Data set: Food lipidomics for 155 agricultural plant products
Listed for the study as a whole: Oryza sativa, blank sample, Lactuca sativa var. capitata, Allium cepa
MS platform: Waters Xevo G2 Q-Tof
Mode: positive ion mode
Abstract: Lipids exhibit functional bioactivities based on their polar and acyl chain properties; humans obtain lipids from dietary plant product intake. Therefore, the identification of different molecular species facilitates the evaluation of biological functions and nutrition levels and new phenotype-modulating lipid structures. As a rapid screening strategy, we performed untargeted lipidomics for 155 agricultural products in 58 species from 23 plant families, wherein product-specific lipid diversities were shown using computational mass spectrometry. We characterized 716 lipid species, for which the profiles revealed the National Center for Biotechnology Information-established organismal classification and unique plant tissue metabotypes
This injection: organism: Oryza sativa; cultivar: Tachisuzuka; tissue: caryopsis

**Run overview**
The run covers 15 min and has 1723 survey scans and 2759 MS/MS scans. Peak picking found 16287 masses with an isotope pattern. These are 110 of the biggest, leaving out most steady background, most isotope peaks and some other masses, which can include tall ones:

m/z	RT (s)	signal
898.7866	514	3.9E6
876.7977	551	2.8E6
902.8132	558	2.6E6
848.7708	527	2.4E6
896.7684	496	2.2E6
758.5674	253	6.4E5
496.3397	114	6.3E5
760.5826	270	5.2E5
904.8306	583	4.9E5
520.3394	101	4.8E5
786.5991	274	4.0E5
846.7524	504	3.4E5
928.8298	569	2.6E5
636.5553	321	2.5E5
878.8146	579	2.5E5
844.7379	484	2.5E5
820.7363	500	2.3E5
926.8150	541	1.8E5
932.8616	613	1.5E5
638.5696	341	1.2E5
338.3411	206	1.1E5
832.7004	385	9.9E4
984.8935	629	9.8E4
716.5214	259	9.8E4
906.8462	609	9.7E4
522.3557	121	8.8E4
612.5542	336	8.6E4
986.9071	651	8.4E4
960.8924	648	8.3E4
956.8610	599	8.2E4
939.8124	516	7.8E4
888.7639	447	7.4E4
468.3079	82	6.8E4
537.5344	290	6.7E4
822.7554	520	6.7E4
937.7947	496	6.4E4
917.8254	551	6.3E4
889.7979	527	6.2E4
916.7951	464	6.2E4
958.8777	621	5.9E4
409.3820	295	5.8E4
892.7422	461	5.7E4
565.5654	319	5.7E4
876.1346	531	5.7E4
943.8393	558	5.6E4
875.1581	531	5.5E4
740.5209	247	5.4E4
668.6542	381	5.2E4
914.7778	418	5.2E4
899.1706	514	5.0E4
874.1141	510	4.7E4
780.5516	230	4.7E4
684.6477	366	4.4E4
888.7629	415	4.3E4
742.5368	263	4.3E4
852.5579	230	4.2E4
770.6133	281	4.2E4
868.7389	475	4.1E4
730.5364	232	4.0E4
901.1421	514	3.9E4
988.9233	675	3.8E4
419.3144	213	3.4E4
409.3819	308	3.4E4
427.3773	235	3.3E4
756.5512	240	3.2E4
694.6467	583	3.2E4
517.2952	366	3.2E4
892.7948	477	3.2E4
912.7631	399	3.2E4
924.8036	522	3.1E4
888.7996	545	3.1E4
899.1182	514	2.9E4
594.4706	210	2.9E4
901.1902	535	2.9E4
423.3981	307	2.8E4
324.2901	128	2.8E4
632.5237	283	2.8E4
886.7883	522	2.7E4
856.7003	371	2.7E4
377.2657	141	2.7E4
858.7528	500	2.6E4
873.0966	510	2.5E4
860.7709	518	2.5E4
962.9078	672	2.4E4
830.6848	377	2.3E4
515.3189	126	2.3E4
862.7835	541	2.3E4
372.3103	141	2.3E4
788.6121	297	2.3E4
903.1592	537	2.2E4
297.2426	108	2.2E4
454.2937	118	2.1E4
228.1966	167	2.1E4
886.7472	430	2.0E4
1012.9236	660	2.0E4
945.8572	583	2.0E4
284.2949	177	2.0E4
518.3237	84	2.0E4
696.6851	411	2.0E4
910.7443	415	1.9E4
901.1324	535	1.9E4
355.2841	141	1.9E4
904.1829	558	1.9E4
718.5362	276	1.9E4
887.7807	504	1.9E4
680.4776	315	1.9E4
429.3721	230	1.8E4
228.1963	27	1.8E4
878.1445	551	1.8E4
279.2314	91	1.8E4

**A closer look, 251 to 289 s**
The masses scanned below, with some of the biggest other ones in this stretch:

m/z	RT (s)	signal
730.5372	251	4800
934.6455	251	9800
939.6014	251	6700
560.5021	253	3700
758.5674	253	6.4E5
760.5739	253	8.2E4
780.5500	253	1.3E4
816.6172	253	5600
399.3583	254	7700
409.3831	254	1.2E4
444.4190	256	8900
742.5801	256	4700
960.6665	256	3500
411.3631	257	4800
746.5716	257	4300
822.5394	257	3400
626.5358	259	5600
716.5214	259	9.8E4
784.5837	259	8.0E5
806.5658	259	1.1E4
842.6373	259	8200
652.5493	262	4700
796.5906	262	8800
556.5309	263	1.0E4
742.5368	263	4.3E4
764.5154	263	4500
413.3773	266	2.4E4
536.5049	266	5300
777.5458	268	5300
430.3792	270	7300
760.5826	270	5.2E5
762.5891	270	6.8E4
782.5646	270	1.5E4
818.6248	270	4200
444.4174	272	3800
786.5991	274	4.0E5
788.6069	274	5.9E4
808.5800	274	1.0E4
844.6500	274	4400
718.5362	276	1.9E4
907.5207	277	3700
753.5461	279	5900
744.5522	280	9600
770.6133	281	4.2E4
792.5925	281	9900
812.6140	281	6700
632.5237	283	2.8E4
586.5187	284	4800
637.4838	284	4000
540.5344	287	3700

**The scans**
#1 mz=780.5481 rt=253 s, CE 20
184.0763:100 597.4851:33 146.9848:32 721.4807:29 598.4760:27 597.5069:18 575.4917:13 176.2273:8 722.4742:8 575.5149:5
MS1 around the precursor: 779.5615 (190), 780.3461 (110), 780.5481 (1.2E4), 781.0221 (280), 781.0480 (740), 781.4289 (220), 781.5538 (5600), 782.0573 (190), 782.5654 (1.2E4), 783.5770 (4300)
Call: Ion formula probably C42H80NNaO8P+. Class: Glycerophospholipids.
Annotated peaks:
  722.4742: C38H70NNaO8P+ loss of C4H10
  721.4807: C39H71NaO8P+ loss of C3H9N
  184.0763: C12H10NO+
  146.9848: C4H4O4P+

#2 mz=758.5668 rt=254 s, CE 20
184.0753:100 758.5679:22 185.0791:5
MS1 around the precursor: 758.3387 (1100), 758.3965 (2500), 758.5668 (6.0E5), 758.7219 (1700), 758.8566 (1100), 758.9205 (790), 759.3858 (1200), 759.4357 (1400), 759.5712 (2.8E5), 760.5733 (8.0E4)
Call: A weak lead: PC 34:2, C42H80NO8P, [M+H]+.
Annotated peaks:
  758.5679: C42H81NO8P+ precursor
  184.0753: C12H10NO+

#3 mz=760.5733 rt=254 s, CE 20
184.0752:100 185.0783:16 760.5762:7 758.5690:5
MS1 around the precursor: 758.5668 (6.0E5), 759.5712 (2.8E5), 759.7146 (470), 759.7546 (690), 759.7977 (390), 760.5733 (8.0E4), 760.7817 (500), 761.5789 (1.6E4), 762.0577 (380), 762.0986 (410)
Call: Likely the lipid PC 34:2 (C42H80NO8P, [M+H]+). The selected precursor is its M+2 isotope peak.

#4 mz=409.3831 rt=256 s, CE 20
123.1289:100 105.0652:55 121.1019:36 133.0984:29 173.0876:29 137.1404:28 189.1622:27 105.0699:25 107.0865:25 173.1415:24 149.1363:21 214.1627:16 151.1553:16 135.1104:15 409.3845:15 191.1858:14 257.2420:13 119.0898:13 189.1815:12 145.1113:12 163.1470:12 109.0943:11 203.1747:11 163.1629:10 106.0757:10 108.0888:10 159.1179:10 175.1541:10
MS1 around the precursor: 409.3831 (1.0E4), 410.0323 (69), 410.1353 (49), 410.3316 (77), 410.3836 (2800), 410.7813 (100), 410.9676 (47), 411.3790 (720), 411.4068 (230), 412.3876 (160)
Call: Small ions: 121.1019 C9H13+, 105.0699 C8H9+, 105.0652 C3H9N2O2+.

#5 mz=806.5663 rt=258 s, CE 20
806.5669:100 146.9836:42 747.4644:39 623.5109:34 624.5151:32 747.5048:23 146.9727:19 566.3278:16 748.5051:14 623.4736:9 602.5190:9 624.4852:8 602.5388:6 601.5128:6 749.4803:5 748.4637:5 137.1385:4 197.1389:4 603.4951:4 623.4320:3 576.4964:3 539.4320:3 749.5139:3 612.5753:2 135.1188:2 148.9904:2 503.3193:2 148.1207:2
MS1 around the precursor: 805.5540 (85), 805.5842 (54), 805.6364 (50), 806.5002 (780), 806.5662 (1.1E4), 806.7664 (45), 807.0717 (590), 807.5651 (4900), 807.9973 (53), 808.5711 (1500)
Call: Ion formula probably C44H82NNaO8P+.

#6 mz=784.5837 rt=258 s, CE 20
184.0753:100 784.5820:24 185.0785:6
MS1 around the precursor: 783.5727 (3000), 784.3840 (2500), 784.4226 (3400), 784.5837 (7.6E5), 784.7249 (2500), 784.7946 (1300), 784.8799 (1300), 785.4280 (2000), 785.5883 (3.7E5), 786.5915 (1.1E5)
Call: Comes out with scan 5, and the two masses fit one molecule, C44H82NO8P, as [M+Na]+ there and [M+H]+ here. The ion is then C44H83NO8P+.
Annotated peaks:
  784.5820: C44H83NO8P+ precursor
  184.0753: C12H10NO+

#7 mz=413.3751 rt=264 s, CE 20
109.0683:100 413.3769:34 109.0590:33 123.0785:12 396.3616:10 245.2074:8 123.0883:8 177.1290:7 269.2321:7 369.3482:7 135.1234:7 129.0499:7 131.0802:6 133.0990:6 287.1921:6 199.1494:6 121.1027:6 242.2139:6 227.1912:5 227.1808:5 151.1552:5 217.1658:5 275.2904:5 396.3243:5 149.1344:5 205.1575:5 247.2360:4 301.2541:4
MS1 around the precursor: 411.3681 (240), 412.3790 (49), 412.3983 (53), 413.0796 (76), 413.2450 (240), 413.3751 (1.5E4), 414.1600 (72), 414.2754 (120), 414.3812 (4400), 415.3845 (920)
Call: Ion formula probably C29H49O+. This scan alone may not settle the call. Some main peaks are unassigned, so the spectrum may be mixed.

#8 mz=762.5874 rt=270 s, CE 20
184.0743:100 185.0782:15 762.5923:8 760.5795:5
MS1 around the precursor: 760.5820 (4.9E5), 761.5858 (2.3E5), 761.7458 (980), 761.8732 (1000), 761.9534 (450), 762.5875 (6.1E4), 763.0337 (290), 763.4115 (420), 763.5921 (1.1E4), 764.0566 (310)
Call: Likely the lipid PC 34:1 (C42H82NO8P, [M+H]+). The selected precursor is its M+2 isotope peak.

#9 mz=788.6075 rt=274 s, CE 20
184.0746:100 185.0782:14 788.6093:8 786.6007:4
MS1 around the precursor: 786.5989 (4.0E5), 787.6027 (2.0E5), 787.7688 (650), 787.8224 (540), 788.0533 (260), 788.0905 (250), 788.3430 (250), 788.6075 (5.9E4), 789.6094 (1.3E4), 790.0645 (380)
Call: Ion formula C44H85NO8P+; adduct and structure open. Class: Glycerophospholipids. The selected precursor is its M+2 isotope peak.

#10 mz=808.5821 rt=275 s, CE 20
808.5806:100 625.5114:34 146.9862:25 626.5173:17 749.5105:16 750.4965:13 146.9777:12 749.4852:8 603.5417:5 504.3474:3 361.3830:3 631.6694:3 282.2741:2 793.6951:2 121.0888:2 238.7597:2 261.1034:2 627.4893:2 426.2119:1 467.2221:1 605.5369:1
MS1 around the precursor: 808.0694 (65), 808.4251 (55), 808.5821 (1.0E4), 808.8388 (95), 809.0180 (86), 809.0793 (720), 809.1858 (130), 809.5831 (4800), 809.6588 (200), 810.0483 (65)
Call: Likely the lipid PC 36:2 (C44H84NO8P, [M+Na]+).
Annotated peaks:
  808.5806: C44H84NNaO8P+ precursor
  749.5105: C41H75NaO8P+ loss of C3H9N
  627.4893: C38H69NaO3P+
  504.3474: C26H51NO6P+
  361.3830: C26H49+

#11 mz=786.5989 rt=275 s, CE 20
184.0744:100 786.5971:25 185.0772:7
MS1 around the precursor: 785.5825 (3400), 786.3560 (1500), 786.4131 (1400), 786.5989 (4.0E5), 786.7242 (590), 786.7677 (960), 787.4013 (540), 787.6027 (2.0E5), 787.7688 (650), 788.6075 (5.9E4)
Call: Comes out with scan 10, and together they fit one molecule, C44H84NO8P, as [M+Na]+ there and [M+H]+ here. The ion is then C44H85NO8P+.
Annotated peaks:
  786.5971: C44H85NO8P+ precursor
  184.0744: C5H15NO4P+

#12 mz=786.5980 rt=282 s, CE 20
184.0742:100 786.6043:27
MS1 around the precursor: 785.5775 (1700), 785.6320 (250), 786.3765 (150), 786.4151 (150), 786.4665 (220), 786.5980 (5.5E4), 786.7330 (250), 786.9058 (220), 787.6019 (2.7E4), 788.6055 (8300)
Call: Elutes with scan 10, and together they fit one molecule, C44H84NO8P, as [M+Na]+ there and [M+H]+ here. So this ion is probably C44H85NO8P+.
Annotated peaks:
  786.6043: C44H85NO8P+ precursor
  184.0742: C5H15NO4P+

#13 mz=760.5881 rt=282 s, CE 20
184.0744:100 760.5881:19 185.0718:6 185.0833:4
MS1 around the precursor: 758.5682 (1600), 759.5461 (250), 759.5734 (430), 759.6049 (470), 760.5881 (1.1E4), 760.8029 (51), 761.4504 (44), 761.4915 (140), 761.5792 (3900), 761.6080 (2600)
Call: PC 34:1, C42H82NO8P, [M+H]+; phosphatidylcholine by its class-specific fragments.
Annotated peaks:
  760.5881: C42H83NO8P+ precursor
  184.0744: C5H15NO4P+

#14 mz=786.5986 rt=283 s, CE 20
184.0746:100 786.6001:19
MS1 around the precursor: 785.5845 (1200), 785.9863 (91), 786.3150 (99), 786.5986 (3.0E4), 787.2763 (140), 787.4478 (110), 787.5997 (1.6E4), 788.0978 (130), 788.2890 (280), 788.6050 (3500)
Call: Appears at about the same time as scan 10, and together they fit one molecule, C44H84NO8P, as [M+Na]+ there and [M+H]+ here. So this ion is probably C44H85NO8P+.

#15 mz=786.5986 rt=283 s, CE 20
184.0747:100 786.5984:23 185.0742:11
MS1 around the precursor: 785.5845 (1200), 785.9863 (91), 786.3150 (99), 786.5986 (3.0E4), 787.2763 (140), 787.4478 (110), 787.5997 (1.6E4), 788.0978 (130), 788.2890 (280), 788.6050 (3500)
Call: Comes out with scan 10, and together they fit one molecule, C44H84NO8P, as [M+Na]+ there and [M+H]+ here. The ion is then C44H85NO8P+.
Annotated peaks:
  786.5984: C44H85NO8P+ precursor
  184.0747: C12H10NO+

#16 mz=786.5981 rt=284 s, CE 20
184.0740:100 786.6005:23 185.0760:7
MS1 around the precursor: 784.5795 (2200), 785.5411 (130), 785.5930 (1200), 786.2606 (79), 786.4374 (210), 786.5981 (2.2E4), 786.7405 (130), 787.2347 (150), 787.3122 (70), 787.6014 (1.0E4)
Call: Comes out with scan 10, and the two masses fit one molecule, C44H84NO8P, as [M+Na]+ there and [M+H]+ here. That would make the ion C44H85NO8P+.
Annotated peaks:
  786.6005: C44H85NO8P+ precursor
  184.0740: C5H15NO4P+

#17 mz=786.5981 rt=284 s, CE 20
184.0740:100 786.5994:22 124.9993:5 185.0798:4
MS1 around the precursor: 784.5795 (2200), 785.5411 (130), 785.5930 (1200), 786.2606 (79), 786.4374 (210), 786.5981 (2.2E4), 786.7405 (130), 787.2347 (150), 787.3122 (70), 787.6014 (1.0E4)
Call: Appears at about the same time as scan 10, and together they fit one molecule, C44H84NO8P, as [M+Na]+ there and [M+H]+ here. Lipid: PC 36:2 (C44H84NO8P, [M+H]+).
Annotated peaks:
  786.5994: C44H85NO8P+ precursor
  184.0740: C5H15NO4P+
  124.9993: C2H6O4P+

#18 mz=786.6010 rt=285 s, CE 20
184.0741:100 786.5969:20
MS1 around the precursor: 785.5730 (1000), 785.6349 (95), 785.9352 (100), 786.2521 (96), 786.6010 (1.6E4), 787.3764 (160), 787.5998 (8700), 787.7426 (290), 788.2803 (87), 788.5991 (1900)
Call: Appears at about the same time as scan 10, and together they fit one molecule, C44H84NO8P, as [M+Na]+ there and [M+H]+ here. Fragments are those of a phosphatidylcholine. Mass fits PC 36:2, C44H84NO8P, as [M+H]+. Only the total of carbons and double bonds is known.
Annotated peaks:
  786.5969: C44H85NO8P+ precursor
  184.0741: C5H15NO4P+

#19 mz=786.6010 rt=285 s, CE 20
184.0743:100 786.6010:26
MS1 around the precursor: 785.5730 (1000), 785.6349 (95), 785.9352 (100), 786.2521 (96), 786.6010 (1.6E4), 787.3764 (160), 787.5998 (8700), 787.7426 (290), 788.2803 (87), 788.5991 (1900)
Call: Appears at about the same time as scan 10, and together they fit one molecule, C44H84NO8P, as [M+Na]+ there and [M+H]+ here. PC 36:2, C44H84NO8P, [M+H]+; phosphatidylcholine by its class-specific fragments.
Annotated peaks:
  786.6010: C44H85NO8P+ precursor
  184.0743: C5H15NO4P+

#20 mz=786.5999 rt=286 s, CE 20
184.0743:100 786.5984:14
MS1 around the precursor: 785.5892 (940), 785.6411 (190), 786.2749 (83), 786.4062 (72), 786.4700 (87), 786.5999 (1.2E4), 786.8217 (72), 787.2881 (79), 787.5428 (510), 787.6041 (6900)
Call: Elutes with scan 10, and the two masses fit one molecule, C44H84NO8P, as [M+Na]+ there and [M+H]+ here. Lipid: PC 36:2 (C44H84NO8P, [M+H]+).
Annotated peaks:
  786.5984: C44H85NO8P+ precursor
  184.0743: C5H15NO4P+

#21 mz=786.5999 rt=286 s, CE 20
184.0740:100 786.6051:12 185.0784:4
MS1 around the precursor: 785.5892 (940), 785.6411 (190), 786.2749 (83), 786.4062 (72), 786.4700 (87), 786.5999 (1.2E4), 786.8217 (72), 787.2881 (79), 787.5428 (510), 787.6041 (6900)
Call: Elutes with scan 10, and together they fit one molecule, C44H84NO8P, as [M+Na]+ there and [M+H]+ here. phosphatidylcholine; PC 36:2; C44H84NO8P; [M+H]+.
Annotated peaks:
  786.6051: C44H85NO8P+ precursor
  184.0740: C5H15NO4P+

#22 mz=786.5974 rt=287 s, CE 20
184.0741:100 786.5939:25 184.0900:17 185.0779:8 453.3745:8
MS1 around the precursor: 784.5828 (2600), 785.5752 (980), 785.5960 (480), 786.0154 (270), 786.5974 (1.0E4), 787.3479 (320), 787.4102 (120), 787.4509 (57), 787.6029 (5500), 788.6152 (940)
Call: This mass peaks at the same time as that of scan 10, and together they fit one molecule, C44H84NO8P, as [M+Na]+ there and [M+H]+ here. phosphatidylcholine; PC 36:2; C44H84NO8P; [M+H]+.
Annotated peaks:
  786.5939: C44H85NO8P+ precursor
  184.0741: C5H15NO4P+

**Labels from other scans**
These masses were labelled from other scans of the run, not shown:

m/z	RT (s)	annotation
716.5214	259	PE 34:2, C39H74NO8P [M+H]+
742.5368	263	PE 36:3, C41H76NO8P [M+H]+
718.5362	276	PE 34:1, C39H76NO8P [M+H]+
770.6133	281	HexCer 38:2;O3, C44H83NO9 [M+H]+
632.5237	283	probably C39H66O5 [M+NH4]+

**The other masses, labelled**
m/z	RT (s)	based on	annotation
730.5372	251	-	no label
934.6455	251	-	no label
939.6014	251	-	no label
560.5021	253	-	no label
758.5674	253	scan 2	tentatively PC 34:2, C42H80NO8P [M+H]+
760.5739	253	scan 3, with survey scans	probably an isotope peak of 758.5674
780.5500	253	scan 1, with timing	probably [M+Na]+ of the molecule that gives 758.5674 (tentatively PC 34:2)
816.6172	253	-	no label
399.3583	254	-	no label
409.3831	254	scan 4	no label
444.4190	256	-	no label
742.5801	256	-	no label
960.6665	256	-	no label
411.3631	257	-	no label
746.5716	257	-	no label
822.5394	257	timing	probably [M+K]+ of the molecule that gives 784.5837 (C44H82NO8P)
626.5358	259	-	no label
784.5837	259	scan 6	probably C44H82NO8P [M+H]+
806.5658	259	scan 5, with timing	probably [M+Na]+ of the molecule that gives 784.5837 (C44H82NO8P)
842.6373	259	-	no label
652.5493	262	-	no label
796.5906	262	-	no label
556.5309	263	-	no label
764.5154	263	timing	probably [M+Na]+ of the molecule that gives 742.5368 (PE 36:3)
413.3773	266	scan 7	tentatively C29H49O+ (the spectrum may be mixed)
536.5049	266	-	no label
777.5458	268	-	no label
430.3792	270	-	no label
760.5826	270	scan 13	PC 34:1, C42H82NO8P [M+H]+
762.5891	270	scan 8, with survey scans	probably an isotope peak of 760.5826
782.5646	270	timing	probably [M+Na]+ of the molecule that gives 760.5826 (PC 34:1)
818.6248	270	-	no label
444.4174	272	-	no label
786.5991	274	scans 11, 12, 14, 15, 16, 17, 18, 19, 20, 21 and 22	PC 36:2, C44H84NO8P [M+H]+
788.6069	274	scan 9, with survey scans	probably an isotope peak of 786.5991
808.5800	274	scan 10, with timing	probably [M+Na]+ of the molecule that gives 786.5991 (PC 36:2)
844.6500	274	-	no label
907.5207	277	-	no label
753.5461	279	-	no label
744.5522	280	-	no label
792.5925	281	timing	probably [M+Na]+ of the molecule that gives 770.6133 (HexCer 38:2;O3)
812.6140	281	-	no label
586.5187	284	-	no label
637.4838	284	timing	probably [M+Na]+ of the molecule that gives 632.5237 (C39H66O5)
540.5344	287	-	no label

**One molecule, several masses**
- At 253 s, 2 masses probably come from one molecule, tentatively PC 34:2 (C42H80NO8P): 758.5674 [M+H]+ and 780.5500 [M+Na]+.
- At 259 s, 3 masses probably come from one molecule, C44H82NO8P: 784.5837 [M+H]+, 806.5658 [M+Na]+ and 822.5394 [M+K]+.
- At 263 s, 2 masses probably come from one molecule, PE 36:3 (C41H76NO8P): 742.5368 [M+H]+ and 764.5154 [M+Na]+.
- At 270 s, 2 masses probably come from one molecule, PC 34:1 (C42H82NO8P): 760.5826 [M+H]+ and 782.5646 [M+Na]+.
- At 274 s, 2 masses probably come from one molecule, PC 36:2 (C44H84NO8P): 786.5991 [M+H]+ and 808.5800 [M+Na]+.
- At 281 s, 2 masses probably come from one molecule, HexCer 38:2;O3 (C44H83NO9): 770.6133 [M+H]+ and 792.5925 [M+Na]+.
- At 283 s, 2 masses probably come from one molecule, C39H66O5: 632.5237 [M+NH4]+ and 637.4838 [M+Na]+.